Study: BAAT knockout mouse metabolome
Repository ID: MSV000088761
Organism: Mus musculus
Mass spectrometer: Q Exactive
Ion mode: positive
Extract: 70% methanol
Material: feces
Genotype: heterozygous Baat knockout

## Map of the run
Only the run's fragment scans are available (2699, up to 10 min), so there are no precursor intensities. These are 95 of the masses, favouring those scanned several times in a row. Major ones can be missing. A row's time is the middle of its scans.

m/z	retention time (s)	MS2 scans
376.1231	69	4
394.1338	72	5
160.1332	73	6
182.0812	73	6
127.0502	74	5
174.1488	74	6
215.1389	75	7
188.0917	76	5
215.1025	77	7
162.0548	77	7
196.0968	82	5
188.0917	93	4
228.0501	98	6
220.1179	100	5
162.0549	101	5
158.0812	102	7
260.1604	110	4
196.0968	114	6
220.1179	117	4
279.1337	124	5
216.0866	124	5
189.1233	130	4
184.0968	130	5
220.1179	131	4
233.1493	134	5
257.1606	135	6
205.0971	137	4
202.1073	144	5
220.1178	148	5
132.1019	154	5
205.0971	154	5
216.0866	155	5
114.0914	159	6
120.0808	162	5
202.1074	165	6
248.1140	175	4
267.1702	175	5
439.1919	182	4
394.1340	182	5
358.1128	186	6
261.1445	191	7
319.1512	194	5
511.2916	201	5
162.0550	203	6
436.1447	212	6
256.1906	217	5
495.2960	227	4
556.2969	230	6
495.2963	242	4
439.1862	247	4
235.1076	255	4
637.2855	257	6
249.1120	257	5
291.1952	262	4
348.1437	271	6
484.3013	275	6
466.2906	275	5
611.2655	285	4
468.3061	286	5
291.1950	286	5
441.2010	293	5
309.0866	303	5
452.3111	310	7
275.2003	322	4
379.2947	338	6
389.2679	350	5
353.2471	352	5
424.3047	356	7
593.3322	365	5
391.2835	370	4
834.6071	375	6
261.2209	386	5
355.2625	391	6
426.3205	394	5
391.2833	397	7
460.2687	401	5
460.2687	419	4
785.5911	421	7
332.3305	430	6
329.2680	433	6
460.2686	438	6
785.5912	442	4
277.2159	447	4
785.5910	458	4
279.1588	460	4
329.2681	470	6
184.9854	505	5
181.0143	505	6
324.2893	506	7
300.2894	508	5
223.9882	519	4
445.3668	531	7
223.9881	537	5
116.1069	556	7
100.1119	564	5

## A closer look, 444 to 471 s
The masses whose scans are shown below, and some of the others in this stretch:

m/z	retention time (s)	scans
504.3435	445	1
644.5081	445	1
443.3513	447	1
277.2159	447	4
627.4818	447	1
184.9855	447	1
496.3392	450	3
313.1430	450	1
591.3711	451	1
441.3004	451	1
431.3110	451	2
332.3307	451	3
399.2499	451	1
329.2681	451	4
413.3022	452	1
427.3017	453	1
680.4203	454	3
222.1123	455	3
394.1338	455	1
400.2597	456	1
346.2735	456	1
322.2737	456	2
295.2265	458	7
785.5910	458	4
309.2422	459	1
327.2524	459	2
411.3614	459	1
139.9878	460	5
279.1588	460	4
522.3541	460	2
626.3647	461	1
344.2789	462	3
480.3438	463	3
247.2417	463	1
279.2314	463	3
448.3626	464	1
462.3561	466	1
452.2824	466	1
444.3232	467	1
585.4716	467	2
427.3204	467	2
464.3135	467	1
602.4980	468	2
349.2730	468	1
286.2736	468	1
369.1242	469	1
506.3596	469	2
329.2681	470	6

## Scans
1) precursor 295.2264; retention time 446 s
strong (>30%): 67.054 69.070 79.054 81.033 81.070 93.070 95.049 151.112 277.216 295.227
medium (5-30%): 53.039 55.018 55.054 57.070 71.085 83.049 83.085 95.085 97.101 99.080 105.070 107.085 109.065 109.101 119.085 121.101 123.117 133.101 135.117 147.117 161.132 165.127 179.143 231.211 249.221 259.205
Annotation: The ion is C18H31O3+. (p = 1.00).
Peak formulas, by exact mass: m/z 53.039 C4H5+; m/z 55.018 C3H3O+; m/z 55.054 C4H7+; m/z 57.070 C4H9+; m/z 67.054 C5H7+; m/z 69.070 C5H9+; m/z 71.085 C5H11+; m/z 79.054 C6H7+; m/z 81.033 C5H5O+; m/z 81.070 C6H9+; m/z 83.049 C5H7O+; m/z 83.085 C6H11+; m/z 93.070 C7H9+; m/z 95.049 C6H7O+; m/z 95.085 C7H11+; m/z 97.101 C7H13+; m/z 99.080 C6H11O+; m/z 105.070 C8H9+; m/z 107.085 C8H11+; m/z 109.065 C7H9O+; m/z 109.101 C8H13+; m/z 119.085 C9H11+; m/z 121.101 C9H13+; m/z 123.117 C9H15+; m/z 133.101 C10H13+; m/z 135.117 C10H15+; m/z 147.117 C11H15+; m/z 151.112 C10H15O+; m/z 161.132 C12H17+; m/z 165.127 C11H17O+; m/z 179.143 C12H19O+; m/z 231.211 C17H27+ (loss of CH2O2 + H2O); m/z 249.221 C17H29O+ (loss of CH2O2); m/z 259.205 C18H27O+ (loss of 2 H2O); m/z 277.216 C18H29O2+ (loss of H2O); m/z 295.227 C18H31O3+ (precursor)

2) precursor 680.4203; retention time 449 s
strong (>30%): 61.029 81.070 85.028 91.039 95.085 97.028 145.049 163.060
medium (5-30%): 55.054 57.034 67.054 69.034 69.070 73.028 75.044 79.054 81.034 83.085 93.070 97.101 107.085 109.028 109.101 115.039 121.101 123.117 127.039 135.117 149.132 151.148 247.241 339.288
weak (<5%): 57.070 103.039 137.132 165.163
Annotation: Tentative composition C33H62NO13+.
Peak formulas, by exact mass: m/z 55.054 C4H7+; m/z 57.034 C3H5O+; m/z 57.070 C4H9+; m/z 61.029 C2H5O2+; m/z 67.054 C5H7+; m/z 69.034 C4H5O+; m/z 69.070 C5H9+; m/z 73.028 C3H5O2+; m/z 75.044 C3H7O2+; m/z 79.054 C6H7+; m/z 81.034 C5H5O+; m/z 81.070 C6H9+; m/z 83.085 C6H11+; m/z 85.028 C4H5O2+; m/z 91.039 C3H7O3+; m/z 93.070 C7H9+; m/z 95.085 C7H11+; m/z 97.028 C5H5O2+; m/z 97.101 C7H13+; m/z 103.039 C4H7O3+; m/z 107.085 C8H11+; m/z 109.028 C6H5O2+; m/z 109.101 C8H13+; m/z 115.039 C5H7O3+; m/z 121.101 C9H13+; m/z 123.117 C9H15+; m/z 127.039 C6H7O3+; m/z 135.117 C10H15+; m/z 137.132 C10H17+; m/z 145.049 C6H9O4+; m/z 149.132 C11H17+; m/z 151.148 C11H19+; m/z 163.060 C6H11O5+; m/z 165.163 C12H21+; m/z 247.241 C18H31+; m/z 339.288 C21H39O3+

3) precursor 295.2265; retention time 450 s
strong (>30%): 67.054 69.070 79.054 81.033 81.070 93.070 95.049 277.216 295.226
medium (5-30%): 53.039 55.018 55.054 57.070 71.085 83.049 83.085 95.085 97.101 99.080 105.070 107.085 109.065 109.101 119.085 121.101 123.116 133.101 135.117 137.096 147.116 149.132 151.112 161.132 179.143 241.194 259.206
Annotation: The ion is C18H31O3+. (p = 1.00).
Peak formulas, by exact mass: m/z 53.039 C4H5+; m/z 55.018 C3H3O+; m/z 55.054 C4H7+; m/z 57.070 C4H9+; m/z 67.054 C5H7+; m/z 69.070 C5H9+; m/z 71.085 C5H11+; m/z 79.054 C6H7+; m/z 81.033 C5H5O+; m/z 81.070 C6H9+; m/z 83.049 C5H7O+; m/z 83.085 C6H11+; m/z 93.070 C7H9+; m/z 95.049 C6H7O+; m/z 95.085 C7H11+; m/z 97.101 C7H13+; m/z 99.080 C6H11O+; m/z 105.070 C8H9+; m/z 107.085 C8H11+; m/z 109.065 C7H9O+; m/z 109.101 C8H13+; m/z 119.085 C9H11+; m/z 121.101 C9H13+; m/z 123.116 C9H15+; m/z 133.101 C10H13+; m/z 135.117 C10H15+; m/z 137.096 C9H13O+; m/z 147.116 C11H15+; m/z 149.132 C11H17+; m/z 151.112 C10H15O+; m/z 161.132 C12H17+; m/z 179.143 C12H19O+; m/z 241.194 C18H25+ (loss of 3 H2O); m/z 259.206 C18H27O+ (loss of 2 H2O); m/z 277.216 C18H29O2+ (loss of H2O); m/z 295.226 C18H31O3+ (precursor)

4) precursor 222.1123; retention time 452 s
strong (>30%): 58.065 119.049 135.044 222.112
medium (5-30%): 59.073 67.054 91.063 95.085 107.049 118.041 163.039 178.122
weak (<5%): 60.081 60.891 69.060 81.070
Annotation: The ion is C12H16NO3+. (p = 1.00).
Peak formulas, by exact mass: m/z 58.065 C3H8N+; m/z 60.081 C3H10N+; m/z 67.054 C5H7+; m/z 81.070 C6H9+; m/z 95.085 C7H11+; m/z 107.049 C7H7O+; m/z 118.041 C8H6O+•; m/z 119.049 C8H7O+; m/z 135.044 C8H7O2+ (loss of C4H9NO); m/z 163.039 C9H7O3+ (loss of C3H9N); m/z 178.122 C11H16NO+ (loss of CO2); m/z 222.112 C12H16NO3+ (precursor)

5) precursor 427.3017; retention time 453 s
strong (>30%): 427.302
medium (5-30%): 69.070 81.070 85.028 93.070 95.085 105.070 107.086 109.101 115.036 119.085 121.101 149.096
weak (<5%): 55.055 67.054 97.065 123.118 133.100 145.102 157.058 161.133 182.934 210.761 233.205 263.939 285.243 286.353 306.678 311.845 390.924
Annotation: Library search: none. No formula scored well. Low-mass fragments fit 149.096 C10H13O+, 133.100 C10H13+, 121.101 C9H13+, 119.085 C9H11+, 109.101 C8H13+, 107.086 C8H11+, 105.070 C8H9+, 97.065 C6H9O+, 95.085 C7H11+, 93.070 C7H9+, 85.028 C4H5O2+, 81.070 C6H9+, 69.070 C5H9+, 67.054 C5H7+, 55.055 C4H7+.

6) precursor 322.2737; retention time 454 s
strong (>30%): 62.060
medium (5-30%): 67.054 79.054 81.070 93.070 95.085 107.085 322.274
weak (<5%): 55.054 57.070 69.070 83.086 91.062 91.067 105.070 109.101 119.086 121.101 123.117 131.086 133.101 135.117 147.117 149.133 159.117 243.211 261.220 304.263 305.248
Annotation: A weak lead: NAE 18:3, C20H35NO2, [M+H]+. (p = 0.98).
Peak formulas, by exact mass: m/z 55.054 C4H7+; m/z 62.060 C2H8NO+; m/z 67.054 C5H7+; m/z 69.070 C5H9+; m/z 79.054 C6H7+; m/z 81.070 C6H9+; m/z 93.070 C7H9+; m/z 95.085 C7H11+; m/z 107.085 C8H11+; m/z 109.101 C8H13+; m/z 121.101 C9H13+; m/z 322.274 C20H36NO2+ (precursor)

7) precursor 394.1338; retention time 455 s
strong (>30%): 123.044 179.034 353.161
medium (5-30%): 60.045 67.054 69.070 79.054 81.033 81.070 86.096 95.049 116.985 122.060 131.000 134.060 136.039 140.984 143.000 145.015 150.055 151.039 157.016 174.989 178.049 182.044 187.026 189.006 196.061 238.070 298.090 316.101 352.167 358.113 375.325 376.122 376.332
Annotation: Ion C15H24NO11+, likely [M+H]+ of C15H23NO11; structure open. (p = 0.94).
Peak formulas, by exact mass: m/z 60.045 C2H6NO+; m/z 67.054 C5H7+; m/z 69.070 C5H9+; m/z 79.054 C6H7+; m/z 81.033 C5H5O+; m/z 81.070 C6H9+; m/z 86.096 C5H12N+; m/z 95.049 C6H7O+; m/z 122.060 C7H8NO+; m/z 123.044 C7H7O2+; m/z 134.060 C8H8NO+; m/z 136.039 C7H6NO2+; m/z 150.055 C8H8NO2+; m/z 151.039 C8H7O3+; m/z 178.049 C9H8NO3+; m/z 179.034 C9H7O4+; m/z 182.044 C8H8NO4+; m/z 196.061 C9H10NO4+; m/z 358.113 C15H20NO9+ (loss of 2 H2O); m/z 376.122 C15H22NO10+ (loss of H2O)
Candidates for C15H23NO11 [M+H]+, with the chance of each: 0.29 CC(=O)NC1C(O)CC(O)(C(=O)O)OC1C(OC(C)=O)C(O)COC(C)=O; 0.10 CC(=O)NC(C(O)CC(=O)C(=O)O)C(O)C(OC(C)=O)C(O)COC(C)=O; 0.07 CC(=O)NC1C(O)CC(O)(C(=O)O)OC1C(O)C(COC(C)=O)OC(C)=O; 0.05 CC(=O)OCC(O)C(O)C1OC(O)(C(=O)O)C(C(C)=O)C(OC(C)=O)C1N; 0.49 something else

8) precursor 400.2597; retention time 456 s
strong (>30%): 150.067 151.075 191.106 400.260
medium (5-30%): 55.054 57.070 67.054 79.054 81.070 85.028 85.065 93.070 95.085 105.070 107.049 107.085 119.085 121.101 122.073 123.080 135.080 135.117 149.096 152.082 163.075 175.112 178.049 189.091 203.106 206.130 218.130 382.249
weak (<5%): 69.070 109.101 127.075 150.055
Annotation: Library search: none. Formula candidates: C21H39NO4P+, score 0.53; C23H34N3O3+, score 0.46. The first would be C21H38NO4P as [M+H]+. If C21H39NO4P+: assigned ions: 382.249 C21H37NO3P+, 175.112 C12H15O+, 149.096 C10H13O+, 135.117 C10H15+, 135.080 C9H11O+, 123.080 C8H11O+, 121.101 C9H13+, 119.085 C9H11+, 109.101 C8H13+, 107.085 C8H11+, 107.049 C7H7O+, 105.070 C8H9+, 95.085 C7H11+, 93.070 C7H9+, 85.065 C5H9O+, 81.070 C6H9+, 79.054 C6H7+, 69.070 C5H9+, 67.054 C5H7+, 57.070 C4H9+, 55.054 C4H7+.

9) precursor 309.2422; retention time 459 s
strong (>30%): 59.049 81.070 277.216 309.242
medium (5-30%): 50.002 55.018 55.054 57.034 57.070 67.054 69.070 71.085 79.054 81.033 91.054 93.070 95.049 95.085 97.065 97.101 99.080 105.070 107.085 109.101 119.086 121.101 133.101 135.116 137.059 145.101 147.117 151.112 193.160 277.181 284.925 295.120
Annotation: A weak lead: FA 18:3;O methyl ester, C19H32O3, [M+H]+. (p = 0.62).
Peak formulas, by exact mass: m/z 55.018 C3H3O+; m/z 55.054 C4H7+; m/z 57.034 C3H5O+; m/z 57.070 C4H9+; m/z 59.049 C3H7O+; m/z 67.054 C5H7+; m/z 69.070 C5H9+; m/z 71.085 C5H11+; m/z 79.054 C6H7+; m/z 81.033 C5H5O+; m/z 81.070 C6H9+; m/z 91.054 C7H7+; m/z 93.070 C7H9+; m/z 95.049 C6H7O+; m/z 95.085 C7H11+; m/z 97.065 C6H9O+; m/z 97.101 C7H13+; m/z 99.080 C6H11O+; m/z 105.070 C8H9+; m/z 107.085 C8H11+; m/z 109.101 C8H13+; m/z 119.086 C9H11+; m/z 121.101 C9H13+; m/z 133.101 C10H13+; m/z 135.116 C10H15+; m/z 137.059 C8H9O2+; m/z 145.101 C11H13+; m/z 147.117 C11H15+; m/z 151.112 C10H15O+; m/z 277.216 C18H29O2+ (loss of CH4O); m/z 309.242 C19H33O3+ (precursor)

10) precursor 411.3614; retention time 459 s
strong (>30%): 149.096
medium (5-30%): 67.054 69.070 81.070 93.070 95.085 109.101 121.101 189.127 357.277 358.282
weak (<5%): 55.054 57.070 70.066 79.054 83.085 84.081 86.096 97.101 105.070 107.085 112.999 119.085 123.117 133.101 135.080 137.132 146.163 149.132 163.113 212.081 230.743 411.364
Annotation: Ion C29H47O+, likely [M+H]+ of C29H46O; structure open. (p = 0.82).
Peak formulas, by exact mass: m/z 55.054 C4H7+; m/z 67.054 C5H7+; m/z 69.070 C5H9+; m/z 81.070 C6H9+; m/z 93.070 C7H9+; m/z 95.085 C7H11+; m/z 107.085 C8H11+; m/z 109.101 C8H13+; m/z 121.101 C9H13+; m/z 149.096 C10H13O+; m/z 189.127 C13H17O+; m/z 411.364 C29H47O+ (precursor)
Candidates for C29H46O [M+H]+, with the chance of each: 0.13 CC(C)=CCCC(C)CCCC(C)=CCCC1(C)CCc2cc(C)c(C)c(C)c2O1; 0.07 CC(C)=CCCC(C)=CCCC(C)CCCC1(C)CCc2c(C)cc(C)c(C)c2O1 (in silico); 0.80 something else

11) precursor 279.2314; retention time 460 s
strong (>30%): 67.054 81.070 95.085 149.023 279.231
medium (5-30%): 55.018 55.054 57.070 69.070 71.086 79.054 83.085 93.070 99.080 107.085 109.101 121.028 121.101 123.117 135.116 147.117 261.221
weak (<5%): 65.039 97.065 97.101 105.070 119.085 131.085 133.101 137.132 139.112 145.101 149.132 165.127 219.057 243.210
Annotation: The ion is C18H31O2+. (p = 1.00).
Peak formulas, by exact mass: m/z 55.018 C3H3O+; m/z 55.054 C4H7+; m/z 57.070 C4H9+; m/z 67.054 C5H7+; m/z 69.070 C5H9+; m/z 71.086 C5H11+; m/z 79.054 C6H7+; m/z 81.070 C6H9+; m/z 83.085 C6H11+; m/z 93.070 C7H9+; m/z 95.085 C7H11+; m/z 99.080 C6H11O+; m/z 105.070 C8H9+; m/z 107.085 C8H11+; m/z 109.101 C8H13+; m/z 119.085 C9H11+; m/z 121.101 C9H13+; m/z 123.117 C9H15+; m/z 135.116 C10H15+; m/z 147.117 C11H15+; m/z 261.221 C18H29O+ (loss of H2O); m/z 279.231 C18H31O2+ (precursor)

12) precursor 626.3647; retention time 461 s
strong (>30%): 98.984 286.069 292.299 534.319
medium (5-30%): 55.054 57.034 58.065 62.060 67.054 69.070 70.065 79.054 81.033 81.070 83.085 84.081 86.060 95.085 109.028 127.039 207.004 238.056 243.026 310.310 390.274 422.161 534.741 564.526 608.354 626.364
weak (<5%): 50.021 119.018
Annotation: Tentative composition C29H57NO11P+. (p = 0.57).
Peak formulas, by exact mass: m/z 55.054 C4H7+; m/z 57.034 C3H5O+; m/z 58.065 C3H8N+; m/z 62.060 C2H8NO+; m/z 67.054 C5H7+; m/z 69.070 C5H9+; m/z 70.065 C4H8N+; m/z 79.054 C6H7+; m/z 81.033 C5H5O+; m/z 81.070 C6H9+; m/z 83.085 C6H11+; m/z 84.081 C5H10N+; m/z 86.060 C4H8NO+; m/z 95.085 C7H11+; m/z 98.984 H4O4P+; m/z 109.028 C6H5O2+; m/z 127.039 C6H7O3+; m/z 238.056 C7H12NO8+; m/z 243.026 C6H12O8P+; m/z 286.069 C8H17NO8P+; m/z 292.299 C20H38N+; m/z 310.310 C20H40NO+; m/z 534.319 C26H49NO8P+ (loss of C3H8O3); m/z 608.354 C29H55NO10P+ (loss of H2O); m/z 626.364 C29H57NO11P+ (precursor)

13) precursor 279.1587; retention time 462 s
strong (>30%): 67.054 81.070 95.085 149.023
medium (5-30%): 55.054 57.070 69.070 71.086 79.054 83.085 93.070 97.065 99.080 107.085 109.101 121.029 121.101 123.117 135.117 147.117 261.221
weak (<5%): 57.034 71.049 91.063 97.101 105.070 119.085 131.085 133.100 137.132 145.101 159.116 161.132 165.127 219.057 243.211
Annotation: [M+H]+ of C16H22O4; a weak lead is Dibutyl phthalate, CCCCOC(=O)c1ccccc1C(=O)OCCCC or something close to it. (p = 0.65). Class: Benzene and substituted derivatives.
Peak formulas, by exact mass: m/z 55.054 C4H7+; m/z 57.070 C4H9+; m/z 67.054 C5H7+; m/z 69.070 C5H9+; m/z 71.086 C5H11+; m/z 79.054 C6H7+; m/z 81.070 C6H9+; m/z 83.085 C6H11+; m/z 93.070 C7H9+; m/z 95.085 C7H11+; m/z 97.065 C6H9O+; m/z 97.101 C7H13+; m/z 99.080 C6H11O+; m/z 105.070 C8H9+; m/z 107.085 C8H11+; m/z 109.101 C8H13+; m/z 121.029 C7H5O2+; m/z 121.101 C9H13+; m/z 123.117 C9H15+; m/z 131.085 C10H11+; m/z 135.117 C10H15+; m/z 137.132 C10H17+; m/z 147.117 C11H15+; m/z 149.023 C8H5O3+

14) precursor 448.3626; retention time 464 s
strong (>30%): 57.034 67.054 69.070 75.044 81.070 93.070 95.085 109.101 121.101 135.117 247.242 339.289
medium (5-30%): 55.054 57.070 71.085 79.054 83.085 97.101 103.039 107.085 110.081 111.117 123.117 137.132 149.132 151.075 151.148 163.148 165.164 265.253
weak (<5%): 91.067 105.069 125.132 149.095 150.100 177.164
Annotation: [M+NH4]+ of C24H46O6; a weak lead is Diglyceryl monooleate, CCCCCCCCC=CCCCCCCCC(=O)OCC(O)COCC(O)CO or something close to it. (p = 0.52). Class: Glycerolipids.
Peak formulas, by exact mass: m/z 55.054 C4H7+; m/z 57.034 C3H5O+; m/z 57.070 C4H9+; m/z 67.054 C5H7+; m/z 69.070 C5H9+; m/z 71.085 C5H11+; m/z 75.044 C3H7O2+; m/z 79.054 C6H7+; m/z 81.070 C6H9+; m/z 83.085 C6H11+; m/z 93.070 C7H9+; m/z 95.085 C7H11+; m/z 97.101 C7H13+; m/z 103.039 C4H7O3+; m/z 105.069 C8H9+; m/z 107.085 C8H11+; m/z 109.101 C8H13+; m/z 111.117 C8H15+; m/z 121.101 C9H13+; m/z 123.117 C9H15+; m/z 125.132 C9H17+; m/z 135.117 C10H15+; m/z 137.132 C10H17+; m/z 149.095 C10H13O+; m/z 149.132 C11H17+; m/z 151.075 C9H11O2+; m/z 151.148 C11H19+; m/z 163.148 C12H19+; m/z 165.164 C12H21+; m/z 177.164 C13H21+; m/z 339.289 C21H39O3+
Candidates for C24H46O6 [M+NH4]+, with the chance of each: 0.28 Diglyceryl monooleate, CCCCCCCCC=CCCCCCCCC(=O)OCC(O)COCC(O)CO; 0.09 [2-(2,3-dihydroxypropoxy)-3-hydroxypropyl] octadec-9-enoate, CCCCCCCCC=CCCCCCCCC(=O)OCC(CO)OCC(O)CO; 0.06 CCCCCCCCC=CCCCCCCCC(=O)OC(CO)COCC(O)CO; 0.57 something else

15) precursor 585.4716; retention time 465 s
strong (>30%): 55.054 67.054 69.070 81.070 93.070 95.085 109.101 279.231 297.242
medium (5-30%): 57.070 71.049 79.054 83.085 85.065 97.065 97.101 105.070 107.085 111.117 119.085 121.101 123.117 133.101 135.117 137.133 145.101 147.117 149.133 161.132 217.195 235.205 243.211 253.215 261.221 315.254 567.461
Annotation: Tentative composition C34H65O7+.
Peak formulas, by exact mass: m/z 55.054 C4H7+; m/z 57.070 C4H9+; m/z 67.054 C5H7+; m/z 69.070 C5H9+; m/z 71.049 C4H7O+; m/z 79.054 C6H7+; m/z 81.070 C6H9+; m/z 83.085 C6H11+; m/z 85.065 C5H9O+; m/z 93.070 C7H9+; m/z 95.085 C7H11+; m/z 97.065 C6H9O+; m/z 97.101 C7H13+; m/z 105.070 C8H9+; m/z 107.085 C8H11+; m/z 109.101 C8H13+; m/z 111.117 C8H15+; m/z 119.085 C9H11+; m/z 121.101 C9H13+; m/z 123.117 C9H15+; m/z 133.101 C10H13+; m/z 135.117 C10H15+; m/z 137.133 C10H17+; m/z 145.101 C11H13+; m/z 147.117 C11H15+; m/z 149.133 C11H17+; m/z 161.132 C12H17+; m/z 217.195 C16H25+; m/z 235.205 C16H27O+; m/z 243.211 C18H27+; m/z 253.215 C16H29O2+; m/z 261.221 C18H29O+; m/z 279.231 C18H31O2+; m/z 297.242 C18H33O3+; m/z 315.254 C18H35O4+; m/z 567.461 C34H63O6+ (loss of H2O)

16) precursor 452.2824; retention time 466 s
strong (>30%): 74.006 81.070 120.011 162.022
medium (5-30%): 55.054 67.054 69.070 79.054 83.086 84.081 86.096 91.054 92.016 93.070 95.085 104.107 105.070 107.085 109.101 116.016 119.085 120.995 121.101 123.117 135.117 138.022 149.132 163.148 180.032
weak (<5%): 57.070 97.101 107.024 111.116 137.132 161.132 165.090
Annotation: [M+H]+ of C25H41NO4S; best candidate, uncertain: CC(=O)NC(CS(=O)CC=C(C)CCC=C(C)CCC=C(C)CCC=C(C)C)C(=O)O. (p = 0.52).
Peak formulas, by exact mass: m/z 55.054 C4H7+; m/z 67.054 C5H7+; m/z 69.070 C5H9+; m/z 74.006 C2H4NS+; m/z 79.054 C6H7+; m/z 81.070 C6H9+; m/z 83.086 C6H11+; m/z 84.081 C5H10N+; m/z 86.096 C5H12N+; m/z 91.054 C7H7+; m/z 92.016 C2H6NOS+; m/z 93.070 C7H9+; m/z 95.085 C7H11+; m/z 104.107 C5H14NO+; m/z 105.070 C8H9+; m/z 107.085 C8H11+; m/z 109.101 C8H13+; m/z 116.016 C4H6NOS+; m/z 119.085 C9H11+; m/z 120.011 C3H6NO2S+; m/z 120.995 C3H5O3S+; m/z 121.101 C9H13+; m/z 123.117 C9H15+; m/z 135.117 C10H15+; m/z 138.022 C3H8NO3S+; m/z 149.132 C11H17+; m/z 161.132 C12H17+; m/z 162.022 C5H8NO3S+; m/z 163.148 C12H19+; m/z 180.032 C5H10NO4S+
Candidates for C25H41NO4S [M+H]+, with the chance of each: 0.52 CC(=O)NC(CS(=O)CC=C(C)CCC=C(C)CCC=C(C)CCC=C(C)C)C(=O)O; 0.48 something else

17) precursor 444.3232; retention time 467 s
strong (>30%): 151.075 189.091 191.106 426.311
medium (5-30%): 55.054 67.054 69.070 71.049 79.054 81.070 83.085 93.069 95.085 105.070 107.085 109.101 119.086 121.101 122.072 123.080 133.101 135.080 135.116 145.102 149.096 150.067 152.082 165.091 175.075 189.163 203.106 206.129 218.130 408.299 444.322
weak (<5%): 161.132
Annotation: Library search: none. Formula candidates: C24H47NO4P+, score 0.64; C26H42N3O3+, score 0.15. The first would be C24H46NO4P as [M+H]+. If C24H47NO4P+: peaks explained: 426.311 C24H45NO3P+, 189.163 C14H21+, 161.132 C12H17+, 149.096 C10H13O+, 145.102 C11H13+, 135.116 C10H15+, 135.080 C9H11O+, 133.101 C10H13+, 123.080 C8H11O+, 121.101 C9H13+, 119.086 C9H11+, 109.101 C8H13+, 107.085 C8H11+, 105.070 C8H9+, 95.085 C7H11+, 93.069 C7H9+, 83.085 C6H11+, 81.070 C6H9+, 79.054 C6H7+, 71.049 C4H7O+, 69.070 C5H9+, 67.054 C5H7+, 55.054 C4H7+.

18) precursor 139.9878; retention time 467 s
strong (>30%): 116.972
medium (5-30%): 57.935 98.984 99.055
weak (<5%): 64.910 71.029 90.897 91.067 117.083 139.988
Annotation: Reads as inorganic or metal-containing ion. A better scan would help confirm this. (p = 0.78)

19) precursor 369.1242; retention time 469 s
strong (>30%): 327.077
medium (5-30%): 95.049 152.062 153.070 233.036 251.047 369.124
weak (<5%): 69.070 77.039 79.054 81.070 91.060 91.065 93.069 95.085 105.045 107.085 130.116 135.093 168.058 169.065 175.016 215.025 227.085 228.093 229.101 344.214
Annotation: [M+H]+ of C21H21O4P; a weak lead is diphenyl (4-propan-2-ylphenyl) phosphate, CC(C)c1ccc(OP(=O)(Oc2ccccc2)Oc2ccccc2)cc1 or something close to it. (p = 0.51).
Peak formulas, by exact mass: m/z 95.049 C6H7O+; m/z 152.062 C12H8+•; m/z 153.070 C12H9+; m/z 233.036 C12H10O3P+; m/z 251.047 C12H12O4P+; m/z 327.077 C18H16O4P+ (loss of C3H6); m/z 369.124 C21H22O4P+ (precursor)

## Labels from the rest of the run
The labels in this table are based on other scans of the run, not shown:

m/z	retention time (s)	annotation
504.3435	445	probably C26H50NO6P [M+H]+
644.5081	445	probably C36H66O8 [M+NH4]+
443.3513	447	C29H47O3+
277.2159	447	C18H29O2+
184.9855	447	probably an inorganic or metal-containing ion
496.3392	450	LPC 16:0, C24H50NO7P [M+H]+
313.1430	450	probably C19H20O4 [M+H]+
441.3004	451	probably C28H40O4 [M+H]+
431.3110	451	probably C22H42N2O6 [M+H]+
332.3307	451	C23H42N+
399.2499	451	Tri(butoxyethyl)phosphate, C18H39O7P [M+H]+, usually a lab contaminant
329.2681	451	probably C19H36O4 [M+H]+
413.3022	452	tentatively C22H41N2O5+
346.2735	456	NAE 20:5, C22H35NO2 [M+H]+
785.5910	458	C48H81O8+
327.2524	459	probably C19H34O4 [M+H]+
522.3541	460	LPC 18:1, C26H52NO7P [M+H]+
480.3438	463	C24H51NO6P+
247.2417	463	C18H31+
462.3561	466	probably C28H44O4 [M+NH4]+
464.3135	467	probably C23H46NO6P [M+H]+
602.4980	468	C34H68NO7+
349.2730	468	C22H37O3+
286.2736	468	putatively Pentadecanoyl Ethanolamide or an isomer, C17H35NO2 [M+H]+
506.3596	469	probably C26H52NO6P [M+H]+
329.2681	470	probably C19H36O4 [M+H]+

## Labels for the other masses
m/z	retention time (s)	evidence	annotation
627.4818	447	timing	probably [M+H]+ of the molecule that gives 644.5081 (C36H66O8)
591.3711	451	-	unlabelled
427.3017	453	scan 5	unlabelled
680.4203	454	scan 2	tentatively C33H62NO13+
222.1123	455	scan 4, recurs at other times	C12H16NO3+ (perhaps background, or a peak's tail)
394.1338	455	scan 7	probably C15H23NO11 [M+H]+
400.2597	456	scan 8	unlabelled
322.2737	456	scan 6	tentatively NAE 18:3, C20H35NO2 [M+H]+
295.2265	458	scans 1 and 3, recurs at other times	C18H31O3+ (perhaps background, or a peak's tail)
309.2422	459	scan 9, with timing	tentatively FA 18:3;O methyl ester, C19H32O3 [M+H]+, though it may just be [M+H-H2O]+ of the molecule that gives 327.2524 (C19H34O4)
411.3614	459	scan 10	probably C29H46O [M+H]+
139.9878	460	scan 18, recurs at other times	probably an inorganic or metal-containing ion (perhaps background, or a peak's tail)
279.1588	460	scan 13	tentatively Dibutyl phthalate or an isomer, C16H22O4 [M+H]+, usually a lab contaminant
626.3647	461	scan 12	tentatively C29H57NO11P+
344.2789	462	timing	probably [M+NH4]+ of the molecule that gives 327.2524 (C19H34O4)
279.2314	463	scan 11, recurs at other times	C18H31O2+ (perhaps background, or a peak's tail)
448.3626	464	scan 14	tentatively Diglyceryl monooleate or an isomer, C24H46O6 [M+NH4]+
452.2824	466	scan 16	tentatively CC(=O)NC(CS(=O)CC=C(C)CCC=C(C)CCC=C(C)CCC=C(C)C)C(=O)O, C25H41NO4S [M+H]+
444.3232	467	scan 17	unlabelled
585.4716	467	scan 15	tentatively C34H65O7+
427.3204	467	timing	probably [M+H-H2O]+ of the molecule that gives 462.3561 (C28H44O4)
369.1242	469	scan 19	tentatively diphenyl (4-propan-2-ylphenyl) phosphate or an isomer, C21H21O4P [M+H]+, usually a lab contaminant

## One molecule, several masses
- At 445 s, 2 masses probably come from one molecule, C36H66O8: 644.5081 [M+NH4]+ and 627.4818 [M+H]+.
- At 459 s, 2 masses probably come from one molecule, C19H34O4: 327.2524 [M+H]+ and 344.2789 [M+NH4]+.
- At 466 s, 2 masses probably come from one molecule, C28H44O4: 462.3561 [M+NH4]+ and 427.3204 [M+H-H2O]+.